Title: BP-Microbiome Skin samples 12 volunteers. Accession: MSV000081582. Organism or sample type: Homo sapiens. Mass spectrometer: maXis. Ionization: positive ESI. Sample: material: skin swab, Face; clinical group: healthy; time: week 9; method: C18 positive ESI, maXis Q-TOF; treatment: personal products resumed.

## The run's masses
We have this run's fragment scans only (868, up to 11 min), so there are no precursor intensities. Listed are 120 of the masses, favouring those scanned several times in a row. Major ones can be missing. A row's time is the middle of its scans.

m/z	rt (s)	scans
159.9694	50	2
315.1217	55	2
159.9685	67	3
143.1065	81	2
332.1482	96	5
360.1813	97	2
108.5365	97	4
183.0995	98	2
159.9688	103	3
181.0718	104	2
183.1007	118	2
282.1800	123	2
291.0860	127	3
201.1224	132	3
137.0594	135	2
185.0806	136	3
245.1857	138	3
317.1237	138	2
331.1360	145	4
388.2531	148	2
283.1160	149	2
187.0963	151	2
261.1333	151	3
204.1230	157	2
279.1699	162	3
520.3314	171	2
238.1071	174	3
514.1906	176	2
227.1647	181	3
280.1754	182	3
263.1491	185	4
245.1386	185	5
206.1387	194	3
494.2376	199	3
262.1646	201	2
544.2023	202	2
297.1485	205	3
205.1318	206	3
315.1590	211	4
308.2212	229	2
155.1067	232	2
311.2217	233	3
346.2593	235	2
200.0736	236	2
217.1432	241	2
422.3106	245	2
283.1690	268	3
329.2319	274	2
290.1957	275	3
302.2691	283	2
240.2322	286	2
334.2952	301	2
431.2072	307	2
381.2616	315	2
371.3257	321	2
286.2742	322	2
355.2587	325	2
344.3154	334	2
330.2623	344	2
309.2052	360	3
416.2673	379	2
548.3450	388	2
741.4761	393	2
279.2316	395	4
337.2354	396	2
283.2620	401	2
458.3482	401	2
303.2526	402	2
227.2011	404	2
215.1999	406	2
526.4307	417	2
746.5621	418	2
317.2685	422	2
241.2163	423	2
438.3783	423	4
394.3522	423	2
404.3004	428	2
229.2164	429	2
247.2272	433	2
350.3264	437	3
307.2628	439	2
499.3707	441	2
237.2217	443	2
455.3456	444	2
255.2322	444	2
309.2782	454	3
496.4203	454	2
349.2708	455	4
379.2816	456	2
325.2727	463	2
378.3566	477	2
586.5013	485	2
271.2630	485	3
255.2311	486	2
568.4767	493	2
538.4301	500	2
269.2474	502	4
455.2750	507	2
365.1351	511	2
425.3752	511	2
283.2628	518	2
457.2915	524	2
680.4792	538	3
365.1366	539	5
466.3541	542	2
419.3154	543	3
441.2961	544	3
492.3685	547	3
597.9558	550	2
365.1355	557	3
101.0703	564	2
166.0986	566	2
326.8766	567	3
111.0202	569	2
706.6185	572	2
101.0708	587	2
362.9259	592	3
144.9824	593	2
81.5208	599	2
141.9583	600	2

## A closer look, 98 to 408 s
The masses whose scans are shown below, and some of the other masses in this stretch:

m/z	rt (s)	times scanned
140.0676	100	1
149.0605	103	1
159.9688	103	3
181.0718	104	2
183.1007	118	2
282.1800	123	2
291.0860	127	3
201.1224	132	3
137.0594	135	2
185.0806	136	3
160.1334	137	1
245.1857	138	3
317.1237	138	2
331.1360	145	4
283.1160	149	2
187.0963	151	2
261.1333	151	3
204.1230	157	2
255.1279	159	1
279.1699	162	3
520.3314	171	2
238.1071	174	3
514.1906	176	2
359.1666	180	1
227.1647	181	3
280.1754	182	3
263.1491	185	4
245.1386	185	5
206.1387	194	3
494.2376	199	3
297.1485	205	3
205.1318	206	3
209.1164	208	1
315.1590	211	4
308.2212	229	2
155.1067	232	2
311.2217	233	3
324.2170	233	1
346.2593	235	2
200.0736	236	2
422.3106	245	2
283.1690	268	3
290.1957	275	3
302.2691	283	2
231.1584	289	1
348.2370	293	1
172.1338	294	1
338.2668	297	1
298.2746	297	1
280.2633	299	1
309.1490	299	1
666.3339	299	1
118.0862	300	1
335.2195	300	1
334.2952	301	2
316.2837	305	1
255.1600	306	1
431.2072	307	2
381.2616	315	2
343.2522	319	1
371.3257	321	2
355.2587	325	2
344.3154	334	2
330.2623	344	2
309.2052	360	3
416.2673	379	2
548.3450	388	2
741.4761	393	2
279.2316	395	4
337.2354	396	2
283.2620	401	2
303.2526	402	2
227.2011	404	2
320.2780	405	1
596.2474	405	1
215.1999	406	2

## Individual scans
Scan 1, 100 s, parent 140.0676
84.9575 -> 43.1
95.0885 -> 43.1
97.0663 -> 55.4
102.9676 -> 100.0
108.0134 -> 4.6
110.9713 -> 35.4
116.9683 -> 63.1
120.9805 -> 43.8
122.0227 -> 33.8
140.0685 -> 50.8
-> Best ion formula, uncertain: C5H11NNaO2+. Another ion of the same compound would help confirm this. Some main peaks are unassigned, so the spectrum may be mixed.

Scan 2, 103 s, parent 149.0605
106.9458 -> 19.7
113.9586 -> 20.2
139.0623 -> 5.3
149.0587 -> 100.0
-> Best ion formula, uncertain: C9H9O2+. May be an in-source fragment.

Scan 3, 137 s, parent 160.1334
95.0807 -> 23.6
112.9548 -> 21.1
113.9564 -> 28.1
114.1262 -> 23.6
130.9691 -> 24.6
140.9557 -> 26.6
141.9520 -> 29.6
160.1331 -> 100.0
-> Best ion formula, uncertain: C8H18NO2+.

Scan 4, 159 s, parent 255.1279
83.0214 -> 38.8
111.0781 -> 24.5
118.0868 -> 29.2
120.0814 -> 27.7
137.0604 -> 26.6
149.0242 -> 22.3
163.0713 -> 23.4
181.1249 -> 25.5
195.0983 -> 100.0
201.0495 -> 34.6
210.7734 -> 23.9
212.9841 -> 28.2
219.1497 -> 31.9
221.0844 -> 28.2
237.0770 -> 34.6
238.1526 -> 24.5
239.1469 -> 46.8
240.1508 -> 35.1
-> Mass differences fit HCl to 219.1497. Small ions: 120.0814 C8H10N+. Often a marker: 120.0814 (phenylalanine immonium); isomers are possible. No formula scored well. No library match.

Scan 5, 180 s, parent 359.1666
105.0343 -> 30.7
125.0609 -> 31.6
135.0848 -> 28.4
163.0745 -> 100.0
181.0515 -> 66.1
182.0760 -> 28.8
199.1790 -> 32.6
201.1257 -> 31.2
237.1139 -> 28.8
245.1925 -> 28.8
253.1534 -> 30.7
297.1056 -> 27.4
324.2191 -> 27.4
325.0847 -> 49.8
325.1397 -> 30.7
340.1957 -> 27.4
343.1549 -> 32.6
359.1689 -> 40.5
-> Small ions: 125.0609 C7H9O2+. No formula scored well. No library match.

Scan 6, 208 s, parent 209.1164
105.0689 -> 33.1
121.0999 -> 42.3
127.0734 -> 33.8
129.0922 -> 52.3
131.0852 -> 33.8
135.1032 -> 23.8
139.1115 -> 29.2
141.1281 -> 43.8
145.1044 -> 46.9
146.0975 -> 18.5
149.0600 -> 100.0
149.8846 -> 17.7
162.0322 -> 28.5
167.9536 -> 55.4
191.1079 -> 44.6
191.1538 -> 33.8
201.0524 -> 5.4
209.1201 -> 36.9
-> Best ion formula, uncertain: C12H17O3+.
Annotated peaks:
- 191.1079: C12H15O2+ (loss of H2O)
- 149.0600: C9H9O2+ (loss of C3H8O)
- 139.1115: C9H15O+ (loss of C3H2O2)
- 131.0852: C10H11+ (loss of C2H6O3)
- 129.0922: C7H13O2+ (loss of C5H4O)
- 121.0999: C9H13+ (loss of C3H4O3)
- 105.0689: C8H9+
Chance of each structure for C12H16O3 [M+H]+:
- Oudenone, CCCC1CCC(=C2C(=O)CCC2=O)O1 30%
- other 70%

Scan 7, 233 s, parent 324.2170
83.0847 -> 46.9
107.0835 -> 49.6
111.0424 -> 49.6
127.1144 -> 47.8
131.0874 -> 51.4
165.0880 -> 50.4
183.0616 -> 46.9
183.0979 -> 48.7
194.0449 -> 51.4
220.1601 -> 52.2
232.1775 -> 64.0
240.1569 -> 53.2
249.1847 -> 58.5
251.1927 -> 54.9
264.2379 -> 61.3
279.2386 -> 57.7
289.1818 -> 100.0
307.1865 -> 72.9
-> Mass differences fit C2H5NO2 to 249.1847. Small ions: 83.0847 C6H11+. No formula scored well. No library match.

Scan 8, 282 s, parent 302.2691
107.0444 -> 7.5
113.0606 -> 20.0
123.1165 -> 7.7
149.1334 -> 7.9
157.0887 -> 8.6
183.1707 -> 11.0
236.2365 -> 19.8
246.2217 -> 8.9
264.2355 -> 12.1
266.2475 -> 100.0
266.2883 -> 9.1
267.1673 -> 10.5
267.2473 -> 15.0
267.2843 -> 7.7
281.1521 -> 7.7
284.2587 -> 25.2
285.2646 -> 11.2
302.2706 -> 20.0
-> Best ion formula, uncertain: C17H36NO3+.
Annotated peaks:
- 302.2706: C17H36NO3+ precursor
- 284.2587: C17H34NO2+ (loss of H2O)
- 266.2475: C17H32NO+ (loss of 2 H2O)
- 236.2365: C16H30N+
- 149.1334: C11H17+
- 123.1165: C9H15+
- 113.0606: C6H9O2+

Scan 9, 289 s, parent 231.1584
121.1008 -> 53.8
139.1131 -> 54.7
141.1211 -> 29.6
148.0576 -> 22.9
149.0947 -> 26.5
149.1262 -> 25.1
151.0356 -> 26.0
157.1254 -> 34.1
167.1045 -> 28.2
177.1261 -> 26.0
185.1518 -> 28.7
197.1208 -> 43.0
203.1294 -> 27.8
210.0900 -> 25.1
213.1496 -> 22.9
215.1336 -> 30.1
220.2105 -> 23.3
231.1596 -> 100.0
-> Likely formula C12H22O4 ([M+H]+, ion C12H23O4+).

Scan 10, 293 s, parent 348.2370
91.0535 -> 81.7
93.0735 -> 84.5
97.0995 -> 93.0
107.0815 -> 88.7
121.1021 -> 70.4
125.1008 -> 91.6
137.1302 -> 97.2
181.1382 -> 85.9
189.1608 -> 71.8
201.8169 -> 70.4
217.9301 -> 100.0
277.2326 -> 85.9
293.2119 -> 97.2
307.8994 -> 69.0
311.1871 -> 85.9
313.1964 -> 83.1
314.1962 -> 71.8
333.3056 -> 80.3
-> Small ions: 121.1021 C9H13+. No formula scored well. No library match.

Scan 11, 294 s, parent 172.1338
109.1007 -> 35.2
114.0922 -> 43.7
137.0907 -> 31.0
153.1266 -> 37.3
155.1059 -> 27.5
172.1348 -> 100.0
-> Likely formula C9H17NO2 ([M+H]+, ion C9H18NO2+).
Annotated peaks:
- 172.1348: C9H18NO2+ precursor
- 155.1059: C9H15O2+ (loss of NH3)
- 114.0922: C6H12NO+ (loss of C3H6O)
- 109.1007: C8H13+ (loss of CH5NO2)
Chance of each structure:
- 2-(2-aminopropylidene)hexanoic acid, CCCCC(=CC(C)N)C(=O)O as [M+H]+ 8%
- 4-methyl-3-methylidene-5-propan-2-yloxolan-2-one, C=C1C(=O)OC(C(C)C)C1C as [M+NH4]+ 4%
- 4-amino-4-ethyl-2-methylhex-2-enoic acid, CCC(N)(C=C(C)C(=O)O)CC as [M+H]+ 4%
- 2-[2-(aminomethyl)cyclohexyl]acetic acid, NCC1CCCCC1CC(=O)O as [M+H]+ 4%
- other 80%

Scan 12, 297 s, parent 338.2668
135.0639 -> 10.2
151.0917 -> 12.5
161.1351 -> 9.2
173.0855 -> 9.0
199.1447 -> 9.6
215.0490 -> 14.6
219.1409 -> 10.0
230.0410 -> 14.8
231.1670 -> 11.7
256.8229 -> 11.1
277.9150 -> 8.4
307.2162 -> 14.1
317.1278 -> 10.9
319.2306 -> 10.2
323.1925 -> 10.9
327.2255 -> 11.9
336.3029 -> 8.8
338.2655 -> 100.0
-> Best ion formula, uncertain: C18H37NNaO3+. Another ion of the same compound would help confirm this.

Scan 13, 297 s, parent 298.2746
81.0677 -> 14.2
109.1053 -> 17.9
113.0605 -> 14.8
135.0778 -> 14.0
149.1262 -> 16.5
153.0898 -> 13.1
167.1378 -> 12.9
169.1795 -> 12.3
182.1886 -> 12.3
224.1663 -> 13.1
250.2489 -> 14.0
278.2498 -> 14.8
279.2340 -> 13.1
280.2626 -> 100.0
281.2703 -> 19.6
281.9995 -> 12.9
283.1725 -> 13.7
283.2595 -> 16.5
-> Composition C18H36NO2+; not identified further. Some main peaks are unassigned, so the spectrum may be mixed.

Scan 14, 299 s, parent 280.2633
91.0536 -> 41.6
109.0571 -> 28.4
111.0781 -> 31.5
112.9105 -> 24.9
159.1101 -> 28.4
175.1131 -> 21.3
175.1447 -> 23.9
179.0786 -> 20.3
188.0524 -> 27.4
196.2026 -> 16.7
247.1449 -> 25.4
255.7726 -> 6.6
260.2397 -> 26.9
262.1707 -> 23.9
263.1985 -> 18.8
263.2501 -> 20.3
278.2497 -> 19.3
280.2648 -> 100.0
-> Best ion formula, uncertain: C18H34NO+. This scan alone may not settle the call. Some main peaks are unassigned, so the spectrum may be mixed.

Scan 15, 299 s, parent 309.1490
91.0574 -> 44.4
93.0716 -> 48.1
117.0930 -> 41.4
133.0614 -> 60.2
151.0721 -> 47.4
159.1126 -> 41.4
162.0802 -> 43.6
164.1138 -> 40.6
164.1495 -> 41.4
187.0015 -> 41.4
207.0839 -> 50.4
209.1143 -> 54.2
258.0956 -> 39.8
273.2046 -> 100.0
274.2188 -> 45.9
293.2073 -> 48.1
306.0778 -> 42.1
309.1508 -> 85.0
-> Best ion formula, uncertain: C20H21O3+. This scan alone may not settle the call. Some main peaks are unassigned, so the spectrum may be mixed.

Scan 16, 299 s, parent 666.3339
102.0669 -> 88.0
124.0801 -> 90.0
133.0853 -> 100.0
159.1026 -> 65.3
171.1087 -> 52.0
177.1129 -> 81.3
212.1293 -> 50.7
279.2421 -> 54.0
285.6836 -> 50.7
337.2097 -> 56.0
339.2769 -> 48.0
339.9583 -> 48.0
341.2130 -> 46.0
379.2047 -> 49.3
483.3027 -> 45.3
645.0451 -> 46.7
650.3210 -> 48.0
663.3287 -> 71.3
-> Composition C30H52NO15+; not identified further. This scan alone may not settle the call.

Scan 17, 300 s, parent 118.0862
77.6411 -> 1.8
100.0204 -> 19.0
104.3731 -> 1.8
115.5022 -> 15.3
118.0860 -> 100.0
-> Best ion formula, uncertain: C5H12NO2+. This scan alone may not settle the call.

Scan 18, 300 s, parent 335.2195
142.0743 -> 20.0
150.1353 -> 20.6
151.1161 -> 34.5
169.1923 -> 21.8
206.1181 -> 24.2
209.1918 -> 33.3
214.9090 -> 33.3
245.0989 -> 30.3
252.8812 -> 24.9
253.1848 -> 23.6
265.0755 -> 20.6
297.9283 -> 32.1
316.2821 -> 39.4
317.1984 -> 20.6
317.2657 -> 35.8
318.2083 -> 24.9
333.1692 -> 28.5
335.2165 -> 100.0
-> Best ion formula, uncertain: C18H32NaO4+. Another ion of the same compound would help confirm this. Some main peaks are unassigned, so the spectrum may be mixed.

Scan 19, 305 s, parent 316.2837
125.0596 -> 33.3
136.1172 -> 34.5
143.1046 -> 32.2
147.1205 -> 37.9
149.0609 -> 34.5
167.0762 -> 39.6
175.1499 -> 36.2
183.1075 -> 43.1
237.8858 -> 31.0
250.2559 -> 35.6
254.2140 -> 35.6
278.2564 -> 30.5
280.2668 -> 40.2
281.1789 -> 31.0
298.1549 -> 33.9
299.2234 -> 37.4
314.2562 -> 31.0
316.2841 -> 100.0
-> Best ion formula, uncertain: C18H38NO3+. This scan alone may not settle the call. Some main peaks are unassigned, so the spectrum may be mixed.

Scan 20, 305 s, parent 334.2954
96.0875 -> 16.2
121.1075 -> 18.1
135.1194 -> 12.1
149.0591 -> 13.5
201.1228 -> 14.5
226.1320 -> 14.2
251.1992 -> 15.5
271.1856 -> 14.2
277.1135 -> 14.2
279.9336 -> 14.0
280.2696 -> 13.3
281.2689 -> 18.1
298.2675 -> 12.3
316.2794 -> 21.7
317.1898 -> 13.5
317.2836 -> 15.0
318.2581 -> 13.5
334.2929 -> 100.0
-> Best ion formula, uncertain: C18H40NO4+. Another ion of the same compound would help confirm this. Some main peaks are unassigned, so the spectrum may be mixed.

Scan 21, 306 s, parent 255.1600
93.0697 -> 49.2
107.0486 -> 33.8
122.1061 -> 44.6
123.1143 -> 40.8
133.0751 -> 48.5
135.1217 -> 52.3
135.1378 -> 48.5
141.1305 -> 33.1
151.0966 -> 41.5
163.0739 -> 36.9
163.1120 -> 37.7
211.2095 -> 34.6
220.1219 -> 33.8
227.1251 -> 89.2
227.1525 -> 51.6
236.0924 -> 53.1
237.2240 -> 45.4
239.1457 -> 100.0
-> Best ion formula, uncertain: C14H23O4+. The call may need more than this one scan. Some main peaks are unassigned, so the spectrum may be mixed.

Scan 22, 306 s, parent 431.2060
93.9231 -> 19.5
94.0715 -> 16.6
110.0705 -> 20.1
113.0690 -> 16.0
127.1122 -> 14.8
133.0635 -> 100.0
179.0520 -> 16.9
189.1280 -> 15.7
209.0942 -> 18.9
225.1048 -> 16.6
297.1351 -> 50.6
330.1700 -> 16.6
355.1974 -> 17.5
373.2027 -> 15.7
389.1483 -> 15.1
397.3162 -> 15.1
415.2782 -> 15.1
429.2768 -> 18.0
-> Best ion formula, uncertain: C24H31O7+. This scan alone may not settle the call. Some main peaks are unassigned, so the spectrum may be mixed.

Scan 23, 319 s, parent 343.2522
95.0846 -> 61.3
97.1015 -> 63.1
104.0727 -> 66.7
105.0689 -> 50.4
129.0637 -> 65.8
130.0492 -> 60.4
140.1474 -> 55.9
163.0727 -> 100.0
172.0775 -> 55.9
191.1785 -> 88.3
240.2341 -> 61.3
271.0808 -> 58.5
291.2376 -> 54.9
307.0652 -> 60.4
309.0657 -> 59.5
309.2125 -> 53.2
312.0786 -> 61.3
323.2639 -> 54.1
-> Small ions: 97.1015 C7H13+. No formula scored well. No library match.

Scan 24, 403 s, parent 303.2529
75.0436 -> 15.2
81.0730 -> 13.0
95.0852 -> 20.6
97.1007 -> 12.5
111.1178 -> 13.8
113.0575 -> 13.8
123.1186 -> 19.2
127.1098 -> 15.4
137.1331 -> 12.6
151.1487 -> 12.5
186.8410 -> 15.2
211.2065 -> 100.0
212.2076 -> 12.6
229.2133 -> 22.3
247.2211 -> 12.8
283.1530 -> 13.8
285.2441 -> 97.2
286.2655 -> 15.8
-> Probably MG 14:0, C17H34O4, as [M+H]+.
Annotated peaks:
- 285.2441: C17H33O3+ (loss of H2O)
- 211.2065: C14H27O+ (loss of C3H8O3)
- 151.1487: C11H19+
- 137.1331: C10H17+
- 111.1178: C8H15+
- 97.1007: C7H13+
- 95.0852: C7H11+
- 75.0436: C3H7O2+

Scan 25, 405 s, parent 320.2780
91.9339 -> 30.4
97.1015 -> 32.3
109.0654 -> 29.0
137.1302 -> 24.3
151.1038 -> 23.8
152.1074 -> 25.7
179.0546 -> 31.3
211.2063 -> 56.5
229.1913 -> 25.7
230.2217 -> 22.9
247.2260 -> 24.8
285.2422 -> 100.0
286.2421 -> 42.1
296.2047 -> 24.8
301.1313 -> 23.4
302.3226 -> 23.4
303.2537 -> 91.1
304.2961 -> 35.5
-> Comes out with scan 24, and the two masses fit one molecule, C17H34O4, as [M+H]+ there and [M+NH4]+ here. That would make the ion C17H38NO4+.

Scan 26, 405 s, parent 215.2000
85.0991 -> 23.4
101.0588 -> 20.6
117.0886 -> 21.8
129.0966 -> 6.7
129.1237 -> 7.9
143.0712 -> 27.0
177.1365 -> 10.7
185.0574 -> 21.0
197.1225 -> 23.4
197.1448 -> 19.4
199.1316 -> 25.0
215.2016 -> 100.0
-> Best ion formula, uncertain: C13H27O2+. This scan alone may not settle the call. Some main peaks are unassigned, so the spectrum may be mixed.

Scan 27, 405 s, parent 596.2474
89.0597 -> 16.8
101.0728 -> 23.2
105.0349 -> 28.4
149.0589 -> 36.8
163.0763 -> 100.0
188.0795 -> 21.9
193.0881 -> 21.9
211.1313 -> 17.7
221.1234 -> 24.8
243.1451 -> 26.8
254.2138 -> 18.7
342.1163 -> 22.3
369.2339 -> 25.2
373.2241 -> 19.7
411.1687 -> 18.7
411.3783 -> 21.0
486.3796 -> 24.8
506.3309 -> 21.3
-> Small ions: 89.0597 C4H9O2+. Often a marker: 89.0597 (polyethylene glycol unit); isomers are possible. No formula scored well. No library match.

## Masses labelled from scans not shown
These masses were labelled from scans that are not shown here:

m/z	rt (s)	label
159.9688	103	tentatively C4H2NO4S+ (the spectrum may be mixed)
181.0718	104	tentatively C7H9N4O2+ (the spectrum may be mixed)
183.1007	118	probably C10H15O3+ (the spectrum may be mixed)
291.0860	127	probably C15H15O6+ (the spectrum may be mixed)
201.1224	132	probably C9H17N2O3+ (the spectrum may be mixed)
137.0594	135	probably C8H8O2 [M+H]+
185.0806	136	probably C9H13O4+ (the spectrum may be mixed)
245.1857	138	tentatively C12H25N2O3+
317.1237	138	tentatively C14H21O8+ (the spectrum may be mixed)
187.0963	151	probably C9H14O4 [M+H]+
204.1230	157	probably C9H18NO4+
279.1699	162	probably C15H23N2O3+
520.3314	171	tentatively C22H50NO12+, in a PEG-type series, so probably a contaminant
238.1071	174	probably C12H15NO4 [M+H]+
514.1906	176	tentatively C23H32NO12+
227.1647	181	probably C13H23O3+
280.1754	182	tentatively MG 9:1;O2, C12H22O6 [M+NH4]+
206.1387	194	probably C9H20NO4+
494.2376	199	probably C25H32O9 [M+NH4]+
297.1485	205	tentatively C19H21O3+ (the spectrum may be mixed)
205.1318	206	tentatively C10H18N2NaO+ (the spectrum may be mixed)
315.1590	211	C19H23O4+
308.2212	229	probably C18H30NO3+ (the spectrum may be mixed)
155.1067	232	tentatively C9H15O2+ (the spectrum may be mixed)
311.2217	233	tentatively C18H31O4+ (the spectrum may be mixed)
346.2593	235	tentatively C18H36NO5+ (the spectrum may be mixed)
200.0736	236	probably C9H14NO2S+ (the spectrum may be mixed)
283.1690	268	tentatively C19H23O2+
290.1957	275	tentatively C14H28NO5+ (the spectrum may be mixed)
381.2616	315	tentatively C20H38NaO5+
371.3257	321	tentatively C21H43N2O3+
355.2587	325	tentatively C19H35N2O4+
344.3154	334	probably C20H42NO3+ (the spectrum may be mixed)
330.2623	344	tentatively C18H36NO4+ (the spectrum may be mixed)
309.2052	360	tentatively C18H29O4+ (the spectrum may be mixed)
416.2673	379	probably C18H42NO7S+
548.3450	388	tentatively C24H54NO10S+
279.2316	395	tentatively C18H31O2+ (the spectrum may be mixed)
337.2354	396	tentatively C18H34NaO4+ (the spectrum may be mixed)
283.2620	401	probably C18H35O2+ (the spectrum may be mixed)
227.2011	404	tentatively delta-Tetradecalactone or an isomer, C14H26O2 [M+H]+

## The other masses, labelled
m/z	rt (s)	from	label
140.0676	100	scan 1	tentatively C5H11NNaO2+ (the spectrum may be mixed)
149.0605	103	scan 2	tentatively C9H9O2+
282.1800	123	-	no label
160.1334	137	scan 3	tentatively C8H18NO2+
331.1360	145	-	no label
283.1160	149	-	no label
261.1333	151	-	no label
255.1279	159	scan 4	no label
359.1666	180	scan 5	no label
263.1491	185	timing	probably [M+H]+ of the molecule that gives 280.1754 (tentatively MG 9:1;O2)
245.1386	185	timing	probably [M+H-H2O]+ of the molecule that gives 280.1754 (tentatively MG 9:1;O2)
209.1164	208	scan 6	tentatively C12H17O3+
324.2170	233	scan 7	no label
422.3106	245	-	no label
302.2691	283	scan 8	tentatively C17H36NO3+
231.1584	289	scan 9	probably C12H22O4 [M+H]+
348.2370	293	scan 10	no label
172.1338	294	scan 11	probably C9H17NO2 [M+H]+
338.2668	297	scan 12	tentatively C18H37NNaO3+
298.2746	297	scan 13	probably C18H36NO2+ (the spectrum may be mixed)
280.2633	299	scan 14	tentatively C18H34NO+ (the spectrum may be mixed)
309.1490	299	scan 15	tentatively C20H21O3+ (the spectrum may be mixed)
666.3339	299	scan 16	probably C30H52NO15+
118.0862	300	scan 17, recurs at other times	tentatively C5H12NO2+ (perhaps background, or a peak's tail)
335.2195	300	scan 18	tentatively C18H32NaO4+ (the spectrum may be mixed)
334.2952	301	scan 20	tentatively C18H40NO4+ (the spectrum may be mixed)
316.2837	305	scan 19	tentatively C18H38NO3+ (the spectrum may be mixed)
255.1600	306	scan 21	tentatively C14H23O4+ (the spectrum may be mixed)
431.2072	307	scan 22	tentatively C24H31O7+ (the spectrum may be mixed)
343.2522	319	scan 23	no label
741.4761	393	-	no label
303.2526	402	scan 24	likely MG 14:0, C17H34O4 [M+H]+
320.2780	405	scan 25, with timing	probably [M+NH4]+ of the molecule that gives 303.2526 (likely MG 14:0)
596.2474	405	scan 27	no label
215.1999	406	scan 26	tentatively C13H27O2+ (the spectrum may be mixed)

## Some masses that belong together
- At 182 s, 3 masses probably come from one molecule, tentatively MG 9:1;O2 (C12H22O6): 280.1754 [M+NH4]+, 263.1491 [M+H]+ and 245.1386 [M+H-H2O]+.
- At 402 s, 2 masses probably come from one molecule, likely MG 14:0 (C17H34O4): 303.2526 [M+H]+ and 320.2780 [M+NH4]+.